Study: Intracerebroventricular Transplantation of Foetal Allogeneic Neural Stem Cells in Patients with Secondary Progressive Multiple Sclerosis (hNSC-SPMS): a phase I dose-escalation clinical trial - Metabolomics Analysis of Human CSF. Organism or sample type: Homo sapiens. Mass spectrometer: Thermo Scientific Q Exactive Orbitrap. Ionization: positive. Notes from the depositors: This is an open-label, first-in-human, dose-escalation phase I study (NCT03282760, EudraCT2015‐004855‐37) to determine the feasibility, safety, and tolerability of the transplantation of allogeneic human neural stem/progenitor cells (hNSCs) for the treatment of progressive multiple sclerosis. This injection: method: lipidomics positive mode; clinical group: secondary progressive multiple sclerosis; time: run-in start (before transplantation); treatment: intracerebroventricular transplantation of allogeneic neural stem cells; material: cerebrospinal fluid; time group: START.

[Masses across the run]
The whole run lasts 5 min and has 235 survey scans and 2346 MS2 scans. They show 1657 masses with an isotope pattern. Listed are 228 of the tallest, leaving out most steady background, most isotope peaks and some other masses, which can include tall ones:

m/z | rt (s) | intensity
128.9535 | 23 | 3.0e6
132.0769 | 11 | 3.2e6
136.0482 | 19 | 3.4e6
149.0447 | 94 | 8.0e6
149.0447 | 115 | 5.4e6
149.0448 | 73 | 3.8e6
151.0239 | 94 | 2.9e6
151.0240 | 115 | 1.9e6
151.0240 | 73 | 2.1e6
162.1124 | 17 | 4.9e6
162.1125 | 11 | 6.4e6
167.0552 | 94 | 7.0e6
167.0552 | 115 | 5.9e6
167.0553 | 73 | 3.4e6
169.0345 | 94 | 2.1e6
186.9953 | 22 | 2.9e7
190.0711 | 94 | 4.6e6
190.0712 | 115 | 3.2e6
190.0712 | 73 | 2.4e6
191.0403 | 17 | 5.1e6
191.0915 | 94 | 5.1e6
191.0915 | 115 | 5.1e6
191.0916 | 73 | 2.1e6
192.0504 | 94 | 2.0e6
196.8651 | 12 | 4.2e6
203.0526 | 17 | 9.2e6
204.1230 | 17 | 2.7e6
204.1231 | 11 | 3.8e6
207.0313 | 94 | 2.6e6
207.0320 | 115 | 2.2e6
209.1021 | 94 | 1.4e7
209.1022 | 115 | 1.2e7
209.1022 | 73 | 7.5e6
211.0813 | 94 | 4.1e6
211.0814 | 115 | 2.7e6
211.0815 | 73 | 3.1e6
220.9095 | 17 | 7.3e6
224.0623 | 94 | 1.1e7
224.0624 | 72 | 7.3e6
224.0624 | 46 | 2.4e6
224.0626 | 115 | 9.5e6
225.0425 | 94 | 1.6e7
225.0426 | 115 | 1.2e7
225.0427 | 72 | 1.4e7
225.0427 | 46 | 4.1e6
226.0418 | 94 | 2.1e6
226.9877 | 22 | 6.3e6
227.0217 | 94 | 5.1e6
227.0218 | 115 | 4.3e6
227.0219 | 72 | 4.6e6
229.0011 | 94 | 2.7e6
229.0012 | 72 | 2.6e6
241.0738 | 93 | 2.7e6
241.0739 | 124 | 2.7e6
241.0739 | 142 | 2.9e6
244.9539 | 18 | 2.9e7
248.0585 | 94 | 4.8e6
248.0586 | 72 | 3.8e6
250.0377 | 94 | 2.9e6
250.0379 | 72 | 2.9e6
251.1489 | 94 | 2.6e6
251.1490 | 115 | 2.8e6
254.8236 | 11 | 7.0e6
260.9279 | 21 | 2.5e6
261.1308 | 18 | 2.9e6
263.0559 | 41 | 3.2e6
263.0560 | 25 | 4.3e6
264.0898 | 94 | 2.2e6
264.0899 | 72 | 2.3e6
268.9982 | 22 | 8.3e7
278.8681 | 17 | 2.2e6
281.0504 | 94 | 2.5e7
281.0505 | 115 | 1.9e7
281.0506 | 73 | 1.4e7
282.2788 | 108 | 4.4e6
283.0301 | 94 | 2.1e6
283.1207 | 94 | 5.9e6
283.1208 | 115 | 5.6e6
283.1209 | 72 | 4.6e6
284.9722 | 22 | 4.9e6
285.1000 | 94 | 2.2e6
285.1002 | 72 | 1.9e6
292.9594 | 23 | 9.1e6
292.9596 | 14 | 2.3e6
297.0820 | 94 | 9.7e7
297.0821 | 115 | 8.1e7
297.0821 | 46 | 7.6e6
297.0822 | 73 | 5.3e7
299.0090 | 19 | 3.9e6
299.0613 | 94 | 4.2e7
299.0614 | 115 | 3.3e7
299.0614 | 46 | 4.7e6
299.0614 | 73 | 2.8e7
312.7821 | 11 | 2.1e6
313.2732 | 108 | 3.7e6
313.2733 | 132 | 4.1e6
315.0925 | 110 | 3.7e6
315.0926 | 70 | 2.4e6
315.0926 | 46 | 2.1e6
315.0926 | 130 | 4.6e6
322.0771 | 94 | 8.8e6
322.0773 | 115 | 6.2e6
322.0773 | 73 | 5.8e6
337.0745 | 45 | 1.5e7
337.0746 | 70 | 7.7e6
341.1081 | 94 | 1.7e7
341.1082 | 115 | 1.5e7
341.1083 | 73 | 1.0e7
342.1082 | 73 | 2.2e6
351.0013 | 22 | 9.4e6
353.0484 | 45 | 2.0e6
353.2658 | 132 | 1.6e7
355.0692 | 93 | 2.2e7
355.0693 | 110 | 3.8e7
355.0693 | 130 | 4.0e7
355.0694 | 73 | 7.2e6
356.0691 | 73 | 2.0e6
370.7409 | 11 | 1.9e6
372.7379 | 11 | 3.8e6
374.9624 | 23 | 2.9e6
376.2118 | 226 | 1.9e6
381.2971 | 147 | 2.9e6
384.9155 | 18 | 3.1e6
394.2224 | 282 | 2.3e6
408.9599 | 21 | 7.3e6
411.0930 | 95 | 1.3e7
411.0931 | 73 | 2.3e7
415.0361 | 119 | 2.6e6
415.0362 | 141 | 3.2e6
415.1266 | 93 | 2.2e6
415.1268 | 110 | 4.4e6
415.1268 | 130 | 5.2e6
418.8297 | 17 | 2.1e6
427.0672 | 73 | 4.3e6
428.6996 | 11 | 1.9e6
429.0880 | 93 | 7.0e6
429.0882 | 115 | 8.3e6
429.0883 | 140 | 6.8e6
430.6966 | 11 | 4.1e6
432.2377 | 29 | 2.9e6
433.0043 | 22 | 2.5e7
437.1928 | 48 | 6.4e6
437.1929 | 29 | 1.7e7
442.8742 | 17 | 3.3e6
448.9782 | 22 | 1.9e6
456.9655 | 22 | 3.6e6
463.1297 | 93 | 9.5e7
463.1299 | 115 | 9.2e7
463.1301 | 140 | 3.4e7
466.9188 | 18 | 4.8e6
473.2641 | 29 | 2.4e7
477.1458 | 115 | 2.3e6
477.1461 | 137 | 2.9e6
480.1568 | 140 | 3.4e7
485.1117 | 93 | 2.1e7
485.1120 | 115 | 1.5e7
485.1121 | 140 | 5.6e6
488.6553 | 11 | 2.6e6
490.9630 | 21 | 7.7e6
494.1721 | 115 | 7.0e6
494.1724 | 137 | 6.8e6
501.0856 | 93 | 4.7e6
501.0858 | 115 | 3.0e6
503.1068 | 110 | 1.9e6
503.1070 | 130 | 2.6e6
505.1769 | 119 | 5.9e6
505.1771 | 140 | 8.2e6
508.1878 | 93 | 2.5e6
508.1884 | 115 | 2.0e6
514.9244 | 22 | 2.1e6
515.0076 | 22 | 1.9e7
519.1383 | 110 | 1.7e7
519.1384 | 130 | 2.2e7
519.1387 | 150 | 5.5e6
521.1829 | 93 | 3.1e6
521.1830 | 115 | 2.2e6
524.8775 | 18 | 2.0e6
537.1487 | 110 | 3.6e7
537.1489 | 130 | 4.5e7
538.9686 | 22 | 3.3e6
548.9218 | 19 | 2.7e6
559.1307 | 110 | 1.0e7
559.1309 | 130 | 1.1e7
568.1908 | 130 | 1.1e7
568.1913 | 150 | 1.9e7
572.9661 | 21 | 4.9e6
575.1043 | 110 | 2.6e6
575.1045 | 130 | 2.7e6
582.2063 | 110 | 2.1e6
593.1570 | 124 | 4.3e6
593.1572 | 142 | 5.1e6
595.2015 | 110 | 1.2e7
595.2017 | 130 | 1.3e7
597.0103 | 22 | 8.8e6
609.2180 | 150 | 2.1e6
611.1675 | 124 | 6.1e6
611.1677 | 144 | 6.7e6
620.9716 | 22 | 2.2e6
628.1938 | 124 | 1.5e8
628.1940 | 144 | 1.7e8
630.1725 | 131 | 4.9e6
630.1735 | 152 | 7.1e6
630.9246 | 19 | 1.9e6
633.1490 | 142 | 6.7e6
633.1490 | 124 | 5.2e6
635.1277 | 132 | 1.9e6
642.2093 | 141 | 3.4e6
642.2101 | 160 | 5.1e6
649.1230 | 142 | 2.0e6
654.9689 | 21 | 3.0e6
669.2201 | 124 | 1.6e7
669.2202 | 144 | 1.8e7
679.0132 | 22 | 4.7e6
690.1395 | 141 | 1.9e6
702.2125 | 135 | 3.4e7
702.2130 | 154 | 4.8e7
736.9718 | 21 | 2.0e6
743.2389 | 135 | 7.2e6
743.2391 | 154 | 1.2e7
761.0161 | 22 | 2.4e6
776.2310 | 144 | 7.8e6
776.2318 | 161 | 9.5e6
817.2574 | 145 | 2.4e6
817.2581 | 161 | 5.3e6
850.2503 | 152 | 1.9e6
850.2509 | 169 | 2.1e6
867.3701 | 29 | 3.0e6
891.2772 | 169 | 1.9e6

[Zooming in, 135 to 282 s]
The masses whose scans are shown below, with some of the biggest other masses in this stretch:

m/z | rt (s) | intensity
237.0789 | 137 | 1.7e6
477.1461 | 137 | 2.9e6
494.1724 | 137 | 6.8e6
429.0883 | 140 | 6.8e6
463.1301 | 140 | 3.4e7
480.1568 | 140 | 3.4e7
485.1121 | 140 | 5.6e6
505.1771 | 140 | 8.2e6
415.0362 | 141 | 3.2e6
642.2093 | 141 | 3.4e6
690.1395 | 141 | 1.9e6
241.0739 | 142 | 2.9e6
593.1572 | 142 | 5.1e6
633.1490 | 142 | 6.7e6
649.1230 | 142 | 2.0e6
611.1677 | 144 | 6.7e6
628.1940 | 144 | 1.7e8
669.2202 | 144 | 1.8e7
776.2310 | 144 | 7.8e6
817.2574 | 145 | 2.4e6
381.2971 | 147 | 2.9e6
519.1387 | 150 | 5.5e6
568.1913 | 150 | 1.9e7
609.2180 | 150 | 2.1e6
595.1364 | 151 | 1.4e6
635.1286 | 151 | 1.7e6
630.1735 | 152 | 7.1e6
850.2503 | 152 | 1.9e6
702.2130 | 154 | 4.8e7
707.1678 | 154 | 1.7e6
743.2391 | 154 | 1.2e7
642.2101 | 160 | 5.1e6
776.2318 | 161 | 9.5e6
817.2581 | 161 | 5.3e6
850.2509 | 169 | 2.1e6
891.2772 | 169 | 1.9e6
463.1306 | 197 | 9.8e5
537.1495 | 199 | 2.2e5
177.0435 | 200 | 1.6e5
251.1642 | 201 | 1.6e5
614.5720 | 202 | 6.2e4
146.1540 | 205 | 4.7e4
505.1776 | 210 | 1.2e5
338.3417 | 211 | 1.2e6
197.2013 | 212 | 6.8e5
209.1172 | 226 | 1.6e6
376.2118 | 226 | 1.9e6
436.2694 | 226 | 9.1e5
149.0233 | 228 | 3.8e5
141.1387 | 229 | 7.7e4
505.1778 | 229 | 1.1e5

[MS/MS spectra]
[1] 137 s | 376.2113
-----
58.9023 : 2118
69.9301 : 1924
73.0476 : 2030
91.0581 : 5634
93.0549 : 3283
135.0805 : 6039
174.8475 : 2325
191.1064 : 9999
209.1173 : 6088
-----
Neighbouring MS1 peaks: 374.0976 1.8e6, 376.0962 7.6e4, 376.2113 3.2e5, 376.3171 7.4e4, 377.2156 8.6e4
[M+NH4]+ of C21H26O5; best candidate, uncertain: Bisphenol A (2,3-dihydroxypropyl) glycidyl ether, CC(C)(c1ccc(OCC(O)CO)cc1)c1ccc(OCC2CO2)cc1. (p = 0.55). Class: Benzene and substituted derivatives.
Peak assignments:
209.1173 C12H17O3+
191.1064 C12H15O2+
135.0805 C9H11O+
93.0549 C3H9O3+
Ranked candidates for C21H26O5 [M+NH4]+:
Bisphenol A (2,3-dihydroxypropyl) glycidyl ether, CC(C)(c1ccc(OCC(O)CO)cc1)c1ccc(OCC2CO2)cc1, p=0.55
something else, p=0.45

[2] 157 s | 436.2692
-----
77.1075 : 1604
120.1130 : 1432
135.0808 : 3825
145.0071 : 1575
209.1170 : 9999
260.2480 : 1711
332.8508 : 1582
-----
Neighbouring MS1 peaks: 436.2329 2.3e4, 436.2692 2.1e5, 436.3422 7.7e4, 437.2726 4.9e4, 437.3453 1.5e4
Best ion formula, uncertain: C24H38NO6+. (p = 0.51).
Peak assignments:
209.1170 C12H17O3+
135.0808 C9H11O+

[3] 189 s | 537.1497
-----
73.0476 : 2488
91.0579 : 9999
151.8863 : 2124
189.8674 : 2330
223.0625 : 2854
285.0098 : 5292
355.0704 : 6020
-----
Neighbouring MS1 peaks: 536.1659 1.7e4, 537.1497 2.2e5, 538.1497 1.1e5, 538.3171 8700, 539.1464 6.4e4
Reads as siloxane background ion. (p = 0.95)

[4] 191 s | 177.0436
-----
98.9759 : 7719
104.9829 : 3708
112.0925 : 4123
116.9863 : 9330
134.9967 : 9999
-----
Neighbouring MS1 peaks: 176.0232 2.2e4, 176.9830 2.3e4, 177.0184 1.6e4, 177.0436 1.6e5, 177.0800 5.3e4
Probably not a sample metabolite as such: calcium adduct ion, CaC5H13O4+. A better scan would help confirm this. (p = 0.94)

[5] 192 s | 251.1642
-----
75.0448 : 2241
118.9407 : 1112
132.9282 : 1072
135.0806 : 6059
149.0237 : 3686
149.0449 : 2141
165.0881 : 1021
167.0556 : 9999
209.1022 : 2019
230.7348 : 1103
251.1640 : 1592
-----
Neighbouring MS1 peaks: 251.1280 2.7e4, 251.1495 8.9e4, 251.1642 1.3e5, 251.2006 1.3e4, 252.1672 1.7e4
Best ion formula, uncertain: C15H23O3+. Possibly formed in the source. Some main peaks are unassigned, so the spectrum may be mixed. The spectrum may be mixed.

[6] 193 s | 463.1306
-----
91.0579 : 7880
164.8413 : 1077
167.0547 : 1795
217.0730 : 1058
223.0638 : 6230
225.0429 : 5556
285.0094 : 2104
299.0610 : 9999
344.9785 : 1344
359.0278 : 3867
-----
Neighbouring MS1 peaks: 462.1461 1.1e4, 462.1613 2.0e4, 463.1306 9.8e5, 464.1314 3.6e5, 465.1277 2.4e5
Reads as siloxane background ion. (p = 0.90)

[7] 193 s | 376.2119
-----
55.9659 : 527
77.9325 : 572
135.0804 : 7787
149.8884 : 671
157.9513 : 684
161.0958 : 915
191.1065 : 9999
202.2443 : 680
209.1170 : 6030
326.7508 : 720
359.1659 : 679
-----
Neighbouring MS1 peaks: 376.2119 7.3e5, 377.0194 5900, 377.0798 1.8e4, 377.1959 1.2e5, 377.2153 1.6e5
Likely Bisphenol A (2,3-dihydroxypropyl) glycidyl ether, CC(C)(c1ccc(OCC(O)CO)cc1)c1ccc(OCC2CO2)cc1 (C21H26O5, [M+NH4]+). (p = 0.87). Class: Benzene and substituted derivatives.
Peak assignments:
209.1170 C12H17O3+
191.1065 C12H15O2+
161.0958 C11H13O+
135.0804 C9H11O+
Ranked candidates for C21H26O5 [M+NH4]+:
Bisphenol A (2,3-dihydroxypropyl) glycidyl ether, CC(C)(c1ccc(OCC(O)CO)cc1)c1ccc(OCC2CO2)cc1, p=0.87
something else, p=0.13

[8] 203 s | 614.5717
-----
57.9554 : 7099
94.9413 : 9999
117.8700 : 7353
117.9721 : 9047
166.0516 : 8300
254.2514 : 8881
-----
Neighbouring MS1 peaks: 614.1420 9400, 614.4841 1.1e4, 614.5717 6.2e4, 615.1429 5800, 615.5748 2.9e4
Best ion formula, uncertain: C37H76NO5+. A better scan would help confirm this. Some main peaks are unassigned, so the spectrum may be mixed.

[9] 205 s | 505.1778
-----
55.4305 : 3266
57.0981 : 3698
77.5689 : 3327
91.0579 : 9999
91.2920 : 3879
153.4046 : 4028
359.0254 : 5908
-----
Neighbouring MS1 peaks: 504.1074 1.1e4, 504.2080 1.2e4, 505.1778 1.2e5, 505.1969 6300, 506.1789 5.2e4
Reads as siloxane background ion. (p = 0.95)

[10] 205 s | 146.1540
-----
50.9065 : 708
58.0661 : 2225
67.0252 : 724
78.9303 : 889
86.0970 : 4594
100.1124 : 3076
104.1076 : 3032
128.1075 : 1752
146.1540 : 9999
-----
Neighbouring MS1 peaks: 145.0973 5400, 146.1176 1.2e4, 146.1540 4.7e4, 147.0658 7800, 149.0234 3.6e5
Ion C8H20NO+, likely [M+H]+ of C8H19NO; structure open. (p = 0.88). Class: Organonitrogen compounds.
Peak assignments:
146.1540 C8H20NO+ precursor
104.1076 C5H14NO+
100.1124 C6H14N+
86.0970 C5H12N+
58.0661 C3H8N+
Ranked candidates for C8H19NO [M+H]+:
N-ethyl-N-propylpropan-1-amine oxide, CCC[N+]([O-])(CC)CCC, p=0.31
CCCC[N+](C)([O-])CCC (in silico), p=0.06
something else, p=0.63

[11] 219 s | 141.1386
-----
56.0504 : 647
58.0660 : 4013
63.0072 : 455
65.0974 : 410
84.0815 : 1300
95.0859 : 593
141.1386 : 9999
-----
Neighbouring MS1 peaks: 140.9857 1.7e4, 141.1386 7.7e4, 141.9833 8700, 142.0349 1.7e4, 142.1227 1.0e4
Composition C8H17N2+; not identified further. (p = 1.00).
Peak assignments:
141.1386 C8H17N2+ precursor
95.0859 C7H11+
84.0815 C5H10N+
58.0660 C3H8N+
56.0504 C3H6N+

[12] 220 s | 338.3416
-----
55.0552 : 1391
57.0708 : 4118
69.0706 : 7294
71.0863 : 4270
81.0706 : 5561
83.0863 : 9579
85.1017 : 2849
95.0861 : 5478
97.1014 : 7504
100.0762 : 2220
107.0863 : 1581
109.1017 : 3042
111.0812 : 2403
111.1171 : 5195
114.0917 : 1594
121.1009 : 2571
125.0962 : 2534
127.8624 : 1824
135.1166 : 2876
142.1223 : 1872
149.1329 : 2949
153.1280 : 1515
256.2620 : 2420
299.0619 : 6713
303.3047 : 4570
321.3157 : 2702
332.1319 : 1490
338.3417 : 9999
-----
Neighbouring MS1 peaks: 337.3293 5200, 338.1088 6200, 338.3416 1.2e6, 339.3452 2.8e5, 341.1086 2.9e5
Lipid FA 22:1 amide (C22H43NO, [M+H]+); chains and positions are not fixed. (p = 0.92).
Peak assignments:
338.3417 C22H44NO+ precursor
321.3157 C22H41O+
303.3047 C22H39+
153.1280 C10H17O+
149.1329 C11H17+
142.1223 C8H16NO+
135.1166 C10H15+
125.0962 C8H13O+
121.1009 C9H13+
114.0917 C6H12NO+
111.1171 C8H15+
111.0812 C7H11O+
109.1017 C8H13+
107.0863 C8H11+
100.0762 C5H10NO+
97.1014 C7H13+
95.0861 C7H11+
85.1017 C6H13+
83.0863 C6H11+
81.0706 C6H9+
71.0863 C5H11+
69.0706 C5H9+
57.0708 C4H9+
55.0552 C4H7+

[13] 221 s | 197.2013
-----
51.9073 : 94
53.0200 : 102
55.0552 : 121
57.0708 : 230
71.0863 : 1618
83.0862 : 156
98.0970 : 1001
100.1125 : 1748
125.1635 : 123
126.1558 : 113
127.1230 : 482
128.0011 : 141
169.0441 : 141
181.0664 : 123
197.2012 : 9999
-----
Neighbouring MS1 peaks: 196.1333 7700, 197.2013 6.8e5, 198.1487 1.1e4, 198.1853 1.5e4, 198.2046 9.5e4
Composition C12H25N2+; not identified further. (p = 0.99).
Peak assignments:
197.2012 C12H25N2+ precursor
127.1230 C7H15N2+
100.1125 C6H14N+
98.0970 C6H12N+
83.0862 C6H11+
71.0863 C5H11+
57.0708 C4H9+
55.0552 C4H7+

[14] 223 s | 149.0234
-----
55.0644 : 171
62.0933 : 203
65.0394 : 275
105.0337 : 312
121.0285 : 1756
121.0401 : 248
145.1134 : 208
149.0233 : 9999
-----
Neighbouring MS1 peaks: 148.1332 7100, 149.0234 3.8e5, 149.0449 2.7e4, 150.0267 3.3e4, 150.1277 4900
Composition C8H5O3+; not identified further. (p = 1.00).
Peak assignments:
149.0233 C8H5O3+ precursor
121.0285 C7H5O2+
105.0337 C7H5O+
65.0394 C5H5+

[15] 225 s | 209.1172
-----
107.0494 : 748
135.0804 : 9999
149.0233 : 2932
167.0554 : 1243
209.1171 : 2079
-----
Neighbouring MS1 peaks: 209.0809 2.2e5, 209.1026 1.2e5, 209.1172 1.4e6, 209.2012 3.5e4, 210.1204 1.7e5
This mass peaks at the same time as that of scan 7, which has this ion among its fragments, so it may be a piece formed before the scan. From this scan alone: Composition C12H17O3+; not identified further. Possibly formed in the source. (p = 0.99).
Peak assignments:
209.1171 C12H17O3+ precursor
135.0804 C9H11O+
107.0494 C7H7O+

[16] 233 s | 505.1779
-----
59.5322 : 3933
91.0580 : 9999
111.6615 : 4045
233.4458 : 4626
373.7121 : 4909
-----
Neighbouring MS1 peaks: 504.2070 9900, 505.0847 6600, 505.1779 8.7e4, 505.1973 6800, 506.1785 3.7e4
Reads as siloxane background ion. A better scan would help confirm this. (p = 0.93)

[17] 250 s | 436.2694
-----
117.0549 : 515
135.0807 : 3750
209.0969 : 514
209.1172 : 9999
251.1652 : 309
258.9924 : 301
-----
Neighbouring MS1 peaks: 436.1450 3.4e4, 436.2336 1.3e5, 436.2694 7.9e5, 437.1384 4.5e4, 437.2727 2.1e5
Likely CC(C)OCC(O)COc1ccc(C(C)(C)c2ccc(OCC(O)CO)cc2)cc1 (C24H34O6, [M+NH4]+). (p = 0.78).
Peak assignments:
209.1172 C12H17O3+
209.0969 C15H13O+
135.0807 C9H11O+
117.0549 C5H9O3+
Ranked candidates for C24H34O6 [M+NH4]+:
CC(C)OCC(O)COc1ccc(C(C)(C)c2ccc(OCC(O)CO)cc2)cc1, p=0.78
something else, p=0.22

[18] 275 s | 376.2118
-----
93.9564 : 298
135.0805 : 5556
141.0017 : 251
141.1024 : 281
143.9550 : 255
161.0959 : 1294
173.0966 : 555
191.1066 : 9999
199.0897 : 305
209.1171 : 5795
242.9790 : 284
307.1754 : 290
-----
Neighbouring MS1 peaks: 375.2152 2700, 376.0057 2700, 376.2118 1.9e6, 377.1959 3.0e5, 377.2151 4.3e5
Putatively Bisphenol A (2,3-dihydroxypropyl) glycidyl ether (C21H26O5, [M+NH4]+): CC(C)(c1ccc(OCC(O)CO)cc1)c1ccc(OCC2CO2)cc1.
Peak assignments:
209.1171 C12H17O3+
191.1066 C12H15O2+
173.0966 C12H13O+
161.0959 C11H13O+
135.0805 C9H11O+

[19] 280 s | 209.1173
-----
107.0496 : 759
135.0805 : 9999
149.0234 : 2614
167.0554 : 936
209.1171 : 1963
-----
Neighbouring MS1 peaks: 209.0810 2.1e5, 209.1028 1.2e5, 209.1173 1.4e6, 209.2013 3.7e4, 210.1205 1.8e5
This mass peaks at the same time as that of scan 7, which has this ion among its fragments, so it may be a piece broken off in the ion source. Without that clue: Composition C12H17O3+; not identified further. Possibly formed in the source. (p = 0.99).
Peak assignments:
209.1171 C12H17O3+ precursor
135.0805 C9H11O+
107.0496 C7H7O+

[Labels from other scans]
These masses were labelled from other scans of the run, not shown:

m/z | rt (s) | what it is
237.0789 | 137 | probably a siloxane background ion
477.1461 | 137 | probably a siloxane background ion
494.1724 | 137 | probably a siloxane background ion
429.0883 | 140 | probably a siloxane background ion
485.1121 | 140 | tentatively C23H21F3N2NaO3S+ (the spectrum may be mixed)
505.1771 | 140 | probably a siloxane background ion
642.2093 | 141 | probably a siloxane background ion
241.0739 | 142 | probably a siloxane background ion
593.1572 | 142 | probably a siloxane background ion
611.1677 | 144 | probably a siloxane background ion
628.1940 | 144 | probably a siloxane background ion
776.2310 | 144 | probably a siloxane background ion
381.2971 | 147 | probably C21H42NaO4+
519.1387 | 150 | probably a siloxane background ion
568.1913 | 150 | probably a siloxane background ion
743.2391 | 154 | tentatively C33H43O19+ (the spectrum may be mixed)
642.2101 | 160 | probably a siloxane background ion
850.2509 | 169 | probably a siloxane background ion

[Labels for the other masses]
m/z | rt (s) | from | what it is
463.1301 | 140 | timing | probably [M+H]+ of the molecule that gives 485.1121 (tentatively C23H21F3N2O3S)
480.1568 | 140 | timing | probably [M+NH4]+ of the molecule that gives 485.1121 (tentatively C23H21F3N2O3S)
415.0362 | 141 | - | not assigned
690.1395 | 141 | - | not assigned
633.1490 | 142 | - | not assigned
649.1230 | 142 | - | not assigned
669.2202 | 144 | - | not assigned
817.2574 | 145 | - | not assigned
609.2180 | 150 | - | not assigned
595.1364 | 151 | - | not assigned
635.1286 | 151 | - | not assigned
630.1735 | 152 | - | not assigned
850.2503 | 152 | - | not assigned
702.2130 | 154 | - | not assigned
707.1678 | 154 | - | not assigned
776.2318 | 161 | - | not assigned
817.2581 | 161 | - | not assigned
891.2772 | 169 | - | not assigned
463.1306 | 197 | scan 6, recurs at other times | probably a siloxane background ion (perhaps background, or a peak's tail)
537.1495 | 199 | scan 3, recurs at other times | probably a siloxane background ion (perhaps background, or a peak's tail)
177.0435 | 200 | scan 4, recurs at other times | probably a calcium adduct ion (perhaps background, or a peak's tail)
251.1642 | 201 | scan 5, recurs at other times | tentatively C15H23O3+ (the spectrum may be mixed) (perhaps background, or a peak's tail)
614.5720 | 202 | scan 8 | tentatively C37H76NO5+ (the spectrum may be mixed)
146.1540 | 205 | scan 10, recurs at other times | probably C8H19NO [M+H]+ (perhaps background, or a peak's tail)
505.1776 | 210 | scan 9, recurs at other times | probably a siloxane background ion (perhaps background, or a peak's tail)
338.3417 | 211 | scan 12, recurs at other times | FA 22:1 amide, C22H43NO [M+H]+, usually a lab contaminant (perhaps background, or a peak's tail)
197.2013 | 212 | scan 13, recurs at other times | C12H25N2+ (perhaps background, or a peak's tail)
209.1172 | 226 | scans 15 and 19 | C12H17O3+
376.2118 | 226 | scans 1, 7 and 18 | likely Bisphenol A (2,3-dihydroxypropyl) glycidyl ether, C21H26O5 [M+NH4]+, usually a lab contaminant
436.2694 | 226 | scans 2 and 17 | likely CC(C)OCC(O)COc1ccc(C(C)(C)c2ccc(OCC(O)CO)cc2)cc1, C24H34O6 [M+NH4]+, usually a lab contaminant
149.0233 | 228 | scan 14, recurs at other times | C8H5O3+ (perhaps background, or a peak's tail)
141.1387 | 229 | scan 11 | C8H17N2+
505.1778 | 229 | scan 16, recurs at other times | probably a siloxane background ion (perhaps background, or a peak's tail)

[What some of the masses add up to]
- At 140 s, 3 masses probably come from one molecule, C23H21F3N2O3S: 485.1121 [M+Na]+, 463.1301 [M+H]+ and 480.1568 [M+NH4]+.